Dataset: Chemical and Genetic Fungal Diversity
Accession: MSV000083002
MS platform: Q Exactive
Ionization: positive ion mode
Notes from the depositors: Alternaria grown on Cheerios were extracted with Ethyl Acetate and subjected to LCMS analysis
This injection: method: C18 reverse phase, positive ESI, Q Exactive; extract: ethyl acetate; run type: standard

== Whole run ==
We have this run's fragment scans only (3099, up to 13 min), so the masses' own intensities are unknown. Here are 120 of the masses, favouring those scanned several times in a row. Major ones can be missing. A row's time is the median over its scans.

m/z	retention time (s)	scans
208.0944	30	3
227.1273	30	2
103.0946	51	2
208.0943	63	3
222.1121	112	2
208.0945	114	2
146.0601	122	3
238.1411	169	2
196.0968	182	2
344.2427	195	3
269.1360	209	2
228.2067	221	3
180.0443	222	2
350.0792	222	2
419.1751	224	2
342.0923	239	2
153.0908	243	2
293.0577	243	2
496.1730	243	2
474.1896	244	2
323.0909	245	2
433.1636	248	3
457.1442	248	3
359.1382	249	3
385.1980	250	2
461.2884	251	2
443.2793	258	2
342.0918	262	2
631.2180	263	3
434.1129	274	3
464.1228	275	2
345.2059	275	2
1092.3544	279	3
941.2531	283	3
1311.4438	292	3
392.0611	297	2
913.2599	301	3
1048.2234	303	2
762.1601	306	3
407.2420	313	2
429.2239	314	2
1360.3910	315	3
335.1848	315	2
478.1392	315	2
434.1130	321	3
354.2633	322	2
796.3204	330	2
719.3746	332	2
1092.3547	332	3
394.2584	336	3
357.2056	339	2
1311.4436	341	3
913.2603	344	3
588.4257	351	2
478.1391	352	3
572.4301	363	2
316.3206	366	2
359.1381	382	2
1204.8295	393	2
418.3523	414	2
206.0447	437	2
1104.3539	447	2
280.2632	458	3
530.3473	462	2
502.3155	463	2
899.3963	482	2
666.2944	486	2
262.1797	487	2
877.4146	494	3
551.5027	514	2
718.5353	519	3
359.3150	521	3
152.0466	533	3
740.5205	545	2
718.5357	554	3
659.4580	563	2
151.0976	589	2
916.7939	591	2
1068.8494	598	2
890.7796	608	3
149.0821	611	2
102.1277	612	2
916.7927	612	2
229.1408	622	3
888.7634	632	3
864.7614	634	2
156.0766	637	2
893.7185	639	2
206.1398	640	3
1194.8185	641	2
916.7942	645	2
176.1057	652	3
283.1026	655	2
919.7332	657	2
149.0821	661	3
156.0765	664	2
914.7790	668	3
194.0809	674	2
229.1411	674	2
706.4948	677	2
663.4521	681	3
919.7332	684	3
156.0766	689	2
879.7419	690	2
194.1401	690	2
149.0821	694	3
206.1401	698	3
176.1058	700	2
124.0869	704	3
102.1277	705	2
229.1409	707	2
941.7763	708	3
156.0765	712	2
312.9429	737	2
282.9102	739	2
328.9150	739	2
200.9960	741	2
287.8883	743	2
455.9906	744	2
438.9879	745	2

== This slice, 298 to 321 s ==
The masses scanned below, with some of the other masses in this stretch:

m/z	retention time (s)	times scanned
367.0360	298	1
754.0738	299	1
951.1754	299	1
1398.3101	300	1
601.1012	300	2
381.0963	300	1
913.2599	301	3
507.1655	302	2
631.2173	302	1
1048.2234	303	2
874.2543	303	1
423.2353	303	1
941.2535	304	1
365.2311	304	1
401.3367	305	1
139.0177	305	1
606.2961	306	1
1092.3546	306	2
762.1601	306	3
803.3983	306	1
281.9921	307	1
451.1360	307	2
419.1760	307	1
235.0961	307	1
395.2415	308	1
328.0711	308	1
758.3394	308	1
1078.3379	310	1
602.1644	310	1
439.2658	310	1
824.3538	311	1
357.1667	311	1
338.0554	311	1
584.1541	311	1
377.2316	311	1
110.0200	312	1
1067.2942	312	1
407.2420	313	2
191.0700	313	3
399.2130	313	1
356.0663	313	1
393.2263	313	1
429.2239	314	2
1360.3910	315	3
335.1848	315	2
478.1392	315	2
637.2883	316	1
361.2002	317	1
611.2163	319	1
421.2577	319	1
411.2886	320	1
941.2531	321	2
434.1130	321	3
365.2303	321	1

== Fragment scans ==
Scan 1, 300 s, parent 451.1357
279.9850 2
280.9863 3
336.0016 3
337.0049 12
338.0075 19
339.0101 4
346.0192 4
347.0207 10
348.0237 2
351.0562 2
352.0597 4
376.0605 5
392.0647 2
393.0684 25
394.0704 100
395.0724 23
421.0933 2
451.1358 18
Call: Best ion formula, uncertain: C23H24NaO8+. Another ion of the same compound would help confirm this. Much of the strong signal is not assigned to this ion.

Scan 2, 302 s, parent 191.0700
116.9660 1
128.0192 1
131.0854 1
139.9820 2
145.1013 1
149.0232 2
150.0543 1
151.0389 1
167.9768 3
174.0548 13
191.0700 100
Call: Best ion formula, uncertain: C11H11O3+. A better scan would help confirm this.

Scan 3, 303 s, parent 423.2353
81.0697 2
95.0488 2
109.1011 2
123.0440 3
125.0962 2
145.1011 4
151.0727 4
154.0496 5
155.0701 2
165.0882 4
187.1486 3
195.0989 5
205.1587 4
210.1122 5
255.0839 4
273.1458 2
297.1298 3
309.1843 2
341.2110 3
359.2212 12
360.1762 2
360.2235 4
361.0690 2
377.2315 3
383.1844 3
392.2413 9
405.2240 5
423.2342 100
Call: Best ion formula, uncertain: C21H36NaO7+. The call may need more than this one scan.
Peak assignments:
423.2342 = C21H36NaO7+ precursor
405.2240 = C21H34NaO6+ (loss of H2O)
297.1298 = C13H22NaO6+
273.1458 = C15H22NaO3+
255.0839 = C10H16NaO6+
205.1587 = C14H21O+
195.0989 = C9H16NaO3+
187.1486 = C14H19+
165.0882 = C8H14NaO2+
155.0701 = C8H11O3+
151.0727 = C7H12NaO2+
145.1011 = C11H13+
125.0962 = C8H13O+
123.0440 = C7H7O2+
109.1011 = C8H13+
95.0488 = C6H7O+
81.0697 = C6H9+

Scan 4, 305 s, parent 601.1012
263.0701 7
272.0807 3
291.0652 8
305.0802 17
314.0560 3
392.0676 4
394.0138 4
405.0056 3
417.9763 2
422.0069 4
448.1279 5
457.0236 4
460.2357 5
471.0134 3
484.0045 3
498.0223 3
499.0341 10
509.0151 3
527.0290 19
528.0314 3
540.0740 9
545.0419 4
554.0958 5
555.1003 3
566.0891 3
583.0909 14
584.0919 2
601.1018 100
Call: Mass differences fit H2O to 583.0909. No formula scored well. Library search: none.

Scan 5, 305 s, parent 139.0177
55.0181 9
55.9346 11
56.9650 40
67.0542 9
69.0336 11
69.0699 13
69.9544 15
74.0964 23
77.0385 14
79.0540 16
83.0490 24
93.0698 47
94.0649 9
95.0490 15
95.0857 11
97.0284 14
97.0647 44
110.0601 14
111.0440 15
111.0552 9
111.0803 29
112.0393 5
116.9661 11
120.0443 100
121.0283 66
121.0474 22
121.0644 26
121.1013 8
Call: Probably not a sample metabolite as such: calcium adduct ion, CaC4H7N2O+. A better scan would help confirm this.

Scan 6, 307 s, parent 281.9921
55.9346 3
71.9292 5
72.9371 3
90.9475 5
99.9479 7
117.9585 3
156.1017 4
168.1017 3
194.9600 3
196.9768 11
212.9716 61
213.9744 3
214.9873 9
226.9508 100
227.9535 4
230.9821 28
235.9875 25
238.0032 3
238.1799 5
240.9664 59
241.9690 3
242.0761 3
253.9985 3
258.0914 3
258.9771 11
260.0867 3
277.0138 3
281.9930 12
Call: Reads as inorganic or metal-containing ion.

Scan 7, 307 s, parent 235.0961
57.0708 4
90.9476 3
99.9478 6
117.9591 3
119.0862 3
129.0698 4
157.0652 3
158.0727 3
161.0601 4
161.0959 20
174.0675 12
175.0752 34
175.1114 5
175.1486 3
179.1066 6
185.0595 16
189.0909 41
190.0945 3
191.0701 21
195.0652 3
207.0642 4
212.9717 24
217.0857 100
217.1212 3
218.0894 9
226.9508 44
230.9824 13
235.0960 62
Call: Likely formula C13H14O4 ([M+H]+, ion C13H15O4+).
Peak assignments:
235.0960 = C13H15O4+ precursor
217.0857 = C13H13O3+ (loss of H2O)
191.0701 = C11H11O3+ (loss of C2H4O)
189.0909 = C12H13O2+ (loss of CH2O2)
185.0595 = C12H9O2+
179.1066 = C11H15O2+ (loss of C2O2)
175.0752 = C11H11O2+ (loss of C2H4O2)
174.0675 = C11H10O2+•
161.0959 = C11H13O+ (loss of C2H2O3)
57.0708 = C4H9+

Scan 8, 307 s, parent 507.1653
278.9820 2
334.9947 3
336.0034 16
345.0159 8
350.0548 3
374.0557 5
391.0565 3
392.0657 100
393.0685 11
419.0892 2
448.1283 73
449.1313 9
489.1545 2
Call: No formula scored well. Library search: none.

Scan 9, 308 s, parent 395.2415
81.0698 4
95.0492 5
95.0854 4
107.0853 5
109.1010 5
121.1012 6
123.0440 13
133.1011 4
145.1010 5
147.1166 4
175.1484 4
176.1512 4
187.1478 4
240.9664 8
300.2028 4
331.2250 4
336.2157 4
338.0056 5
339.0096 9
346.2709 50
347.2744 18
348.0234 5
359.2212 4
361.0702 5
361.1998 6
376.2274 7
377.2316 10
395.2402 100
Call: Best ion formula, uncertain: C22H35O6+. A better scan would help confirm this.

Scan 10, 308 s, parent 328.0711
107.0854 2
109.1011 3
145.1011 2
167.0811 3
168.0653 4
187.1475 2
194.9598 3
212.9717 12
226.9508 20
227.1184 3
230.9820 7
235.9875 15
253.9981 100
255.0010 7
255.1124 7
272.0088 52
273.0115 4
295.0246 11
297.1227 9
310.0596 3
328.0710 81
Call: Probably not a sample metabolite as such: iron adduct ion, FeC12H20N2O5+.

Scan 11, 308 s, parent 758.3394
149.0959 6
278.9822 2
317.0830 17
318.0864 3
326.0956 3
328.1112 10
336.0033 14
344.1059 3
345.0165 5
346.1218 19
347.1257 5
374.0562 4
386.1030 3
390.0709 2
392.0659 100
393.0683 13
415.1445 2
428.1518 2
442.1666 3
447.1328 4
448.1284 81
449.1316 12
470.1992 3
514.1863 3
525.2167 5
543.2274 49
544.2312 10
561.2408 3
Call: Small ions: 149.0959 C10H13O+. No formula scored well. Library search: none.

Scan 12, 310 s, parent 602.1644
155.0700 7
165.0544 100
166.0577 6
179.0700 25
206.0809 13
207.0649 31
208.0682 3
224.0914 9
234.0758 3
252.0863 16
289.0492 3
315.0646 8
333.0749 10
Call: Small ions: 155.0700 C8H11O3+. No formula scored well. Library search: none.

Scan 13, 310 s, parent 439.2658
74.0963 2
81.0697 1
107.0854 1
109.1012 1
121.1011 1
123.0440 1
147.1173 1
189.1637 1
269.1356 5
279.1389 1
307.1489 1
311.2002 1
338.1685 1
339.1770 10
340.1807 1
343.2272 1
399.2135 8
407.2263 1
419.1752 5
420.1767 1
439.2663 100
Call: Small ions: 147.1173 C11H15+, 123.0440 C7H7O2+, 121.1011 C9H13+, 109.1012 C8H13+, 81.0697 C6H9+, 74.0963 C4H12N+. No formula scored well. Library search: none.

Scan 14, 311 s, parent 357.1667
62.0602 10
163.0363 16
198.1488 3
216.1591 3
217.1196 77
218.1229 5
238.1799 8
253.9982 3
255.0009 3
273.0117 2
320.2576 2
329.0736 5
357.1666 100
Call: Likely formula C19H26O5 ([M+Na]+, ion C19H26NaO5+).
Peak assignments:
357.1666 = C19H26NaO5+ precursor
217.1196 = C12H18NaO2+
163.0363 = C7H8NaO3+

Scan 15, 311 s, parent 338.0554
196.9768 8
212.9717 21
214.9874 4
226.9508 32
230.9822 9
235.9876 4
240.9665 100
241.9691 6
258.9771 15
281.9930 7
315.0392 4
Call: Reads as inorganic or metal-containing ion.

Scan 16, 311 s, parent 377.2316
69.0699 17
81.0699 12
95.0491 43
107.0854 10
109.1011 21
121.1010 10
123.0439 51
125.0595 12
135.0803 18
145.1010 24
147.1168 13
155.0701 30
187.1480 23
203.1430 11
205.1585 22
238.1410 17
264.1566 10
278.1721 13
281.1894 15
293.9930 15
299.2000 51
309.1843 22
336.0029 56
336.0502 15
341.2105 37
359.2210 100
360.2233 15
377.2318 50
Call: Likely formula C22H32O5 ([M+H]+, ion C22H33O5+).
Peak assignments:
377.2318 = C22H33O5+ precursor
359.2210 = C22H31O4+ (loss of H2O)
341.2105 = C22H29O3+ (loss of 2 H2O)
309.1843 = C21H25O2+
299.2000 = C20H27O2+ (loss of C2H6O3)
281.1894 = C20H25O+
205.1585 = C14H21O+
203.1430 = C14H19O+
187.1480 = C14H19+
155.0701 = C8H11O3+
147.1168 = C11H15+
145.1010 = C11H13+
135.0803 = C9H11O+
125.0595 = C7H9O2+
123.0439 = C7H7O2+
121.1010 = C9H13+
109.1011 = C8H13+
107.0854 = C8H11+
95.0491 = C6H7O+
81.0699 = C6H9+
69.0699 = C5H9+

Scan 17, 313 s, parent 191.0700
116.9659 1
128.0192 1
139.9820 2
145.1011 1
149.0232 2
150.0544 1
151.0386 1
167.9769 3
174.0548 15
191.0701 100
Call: Ion formula C11H11O3+; adduct and structure open. A better scan would help confirm this.

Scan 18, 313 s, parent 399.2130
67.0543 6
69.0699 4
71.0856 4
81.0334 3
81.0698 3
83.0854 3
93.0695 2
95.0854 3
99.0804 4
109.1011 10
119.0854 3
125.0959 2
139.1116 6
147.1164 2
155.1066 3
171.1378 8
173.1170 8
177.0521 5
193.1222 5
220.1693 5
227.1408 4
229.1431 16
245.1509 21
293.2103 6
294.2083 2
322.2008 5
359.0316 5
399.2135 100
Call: Comes out with scan 16, and together they fit one molecule, C22H32O5, as [M+H]+ there and [M+Na]+ here. The ion is then C22H32NaO5+.
Peak assignments:
399.2135 = C22H32NaO5+ precursor
293.2103 = C18H29O3+
245.1509 = C14H22NaO2+
229.1431 = C12H21O4+
227.1408 = C14H20NaO+
193.1222 = C12H17O2+
177.0521 = C8H10NaO3+
173.1170 = C9H17O3+
171.1378 = C10H19O2+
155.1066 = C9H15O2+
147.1164 = C11H15+
139.1116 = C9H15O+
125.0959 = C8H13O+
119.0854 = C9H11+
109.1011 = C8H13+
99.0804 = C6H11O+
95.0854 = C7H11+
93.0695 = C7H9+
83.0854 = C6H11+
81.0698 = C6H9+
81.0334 = C5H5O+
71.0856 = C5H11+
69.0699 = C5H9+
67.0543 = C5H7+

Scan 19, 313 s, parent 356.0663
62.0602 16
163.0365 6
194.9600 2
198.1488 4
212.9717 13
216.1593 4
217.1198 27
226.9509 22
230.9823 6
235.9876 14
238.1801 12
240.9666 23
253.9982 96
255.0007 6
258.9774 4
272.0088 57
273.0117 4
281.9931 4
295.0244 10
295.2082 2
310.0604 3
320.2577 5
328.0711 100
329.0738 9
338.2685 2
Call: Mass differences fit CO to 328.0711. Small ions: 62.0602 C2H8NO+. No formula scored well. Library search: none.

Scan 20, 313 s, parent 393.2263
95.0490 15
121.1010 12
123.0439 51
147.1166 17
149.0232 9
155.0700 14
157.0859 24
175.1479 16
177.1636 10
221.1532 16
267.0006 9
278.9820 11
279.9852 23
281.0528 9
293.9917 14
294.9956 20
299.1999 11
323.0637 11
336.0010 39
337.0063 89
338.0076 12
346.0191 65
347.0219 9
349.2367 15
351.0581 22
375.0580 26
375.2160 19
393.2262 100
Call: Ion formula C22H33O6+; adduct and structure open. A better scan would help confirm this.

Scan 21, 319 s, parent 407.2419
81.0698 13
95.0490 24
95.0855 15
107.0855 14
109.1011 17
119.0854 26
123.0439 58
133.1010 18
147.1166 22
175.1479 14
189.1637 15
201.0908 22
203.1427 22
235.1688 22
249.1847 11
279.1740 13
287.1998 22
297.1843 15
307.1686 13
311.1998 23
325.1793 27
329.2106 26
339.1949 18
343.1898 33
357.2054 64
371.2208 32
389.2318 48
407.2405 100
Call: Ion formula C23H35O6+; adduct and structure open.
Peak assignments:
407.2405 = C23H35O6+ precursor
389.2318 = C23H33O5+ (loss of H2O)
371.2208 = C23H31O4+ (loss of 2 H2O)
357.2054 = C22H29O4+
343.1898 = C21H27O4+
339.1949 = C22H27O3+
329.2106 = C21H29O3+ (loss of C2H6O3)
325.1793 = C21H25O3+
311.1998 = C21H27O2+
307.1686 = C21H23O2+
297.1843 = C20H25O2+
287.1998 = C19H27O2+
279.1740 = C20H23O+
249.1847 = C16H25O2+
235.1688 = C15H23O2+
203.1427 = C14H19O+
201.0908 = C13H13O2+
189.1637 = C14H21+
175.1479 = C13H19+
147.1166 = C11H15+
133.1010 = C10H13+
123.0439 = C7H7O2+
119.0854 = C9H11+
109.1011 = C8H13+
107.0855 = C8H11+
95.0855 = C7H11+
95.0490 = C6H7O+
81.0698 = C6H9+

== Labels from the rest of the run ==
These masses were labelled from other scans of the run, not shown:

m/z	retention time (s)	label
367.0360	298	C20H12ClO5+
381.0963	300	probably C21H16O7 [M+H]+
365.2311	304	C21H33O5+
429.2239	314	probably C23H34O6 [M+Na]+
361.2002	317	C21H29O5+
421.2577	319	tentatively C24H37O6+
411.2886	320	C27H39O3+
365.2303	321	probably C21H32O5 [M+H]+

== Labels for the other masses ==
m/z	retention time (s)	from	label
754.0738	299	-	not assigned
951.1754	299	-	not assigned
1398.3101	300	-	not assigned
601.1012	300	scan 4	not assigned
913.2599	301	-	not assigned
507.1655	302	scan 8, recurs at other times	not assigned (perhaps background, or a peak's tail)
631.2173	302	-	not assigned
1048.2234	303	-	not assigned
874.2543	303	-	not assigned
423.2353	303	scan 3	tentatively C21H36NaO7+
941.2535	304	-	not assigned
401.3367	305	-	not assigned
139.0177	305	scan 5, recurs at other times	probably a calcium adduct ion (perhaps background, or a peak's tail)
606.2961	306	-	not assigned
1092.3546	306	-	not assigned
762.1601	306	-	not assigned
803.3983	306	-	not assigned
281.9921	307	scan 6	probably an inorganic or metal-containing ion
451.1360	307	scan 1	tentatively C23H24NaO8+ (the spectrum may be mixed)
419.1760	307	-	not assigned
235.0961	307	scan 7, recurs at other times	probably C13H14O4 [M+H]+ (perhaps background, or a peak's tail)
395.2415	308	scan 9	tentatively C22H35O6+
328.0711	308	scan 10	probably an iron adduct ion
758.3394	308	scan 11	not assigned
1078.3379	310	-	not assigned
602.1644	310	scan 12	not assigned
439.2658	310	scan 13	not assigned
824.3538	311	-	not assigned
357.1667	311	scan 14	probably C19H26O5 [M+Na]+
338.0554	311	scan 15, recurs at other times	probably an inorganic or metal-containing ion (perhaps background, or a peak's tail)
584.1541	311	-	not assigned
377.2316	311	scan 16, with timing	probably [M+H]+ of the molecule that gives 399.2130 (C22H32O5)
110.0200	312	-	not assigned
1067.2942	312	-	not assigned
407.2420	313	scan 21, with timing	probably [M+H]+ of the molecule that gives 429.2239 (C23H34O6)
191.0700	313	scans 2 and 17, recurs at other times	tentatively C11H11O3+ (perhaps background, or a peak's tail)
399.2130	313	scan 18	probably C22H32O5 [M+Na]+
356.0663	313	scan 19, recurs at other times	not assigned (perhaps background, or a peak's tail)
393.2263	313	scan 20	probably C22H33O6+
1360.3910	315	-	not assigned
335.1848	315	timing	probably [M+H]+ of the molecule that gives 357.1667 (C19H26O5)
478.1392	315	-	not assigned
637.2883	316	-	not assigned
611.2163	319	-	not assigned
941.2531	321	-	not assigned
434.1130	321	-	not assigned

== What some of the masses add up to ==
- At 311 s, 2 masses probably come from one molecule, C19H26O5: 357.1667 [M+Na]+ and 335.1848 [M+H]+.
- At 313 s, 2 masses probably come from one molecule, C22H32O5: 399.2130 [M+Na]+ and 377.2316 [M+H]+.
- At 314 s, 2 masses probably come from one molecule, C23H34O6: 429.2239 [M+Na]+ and 407.2420 [M+H]+.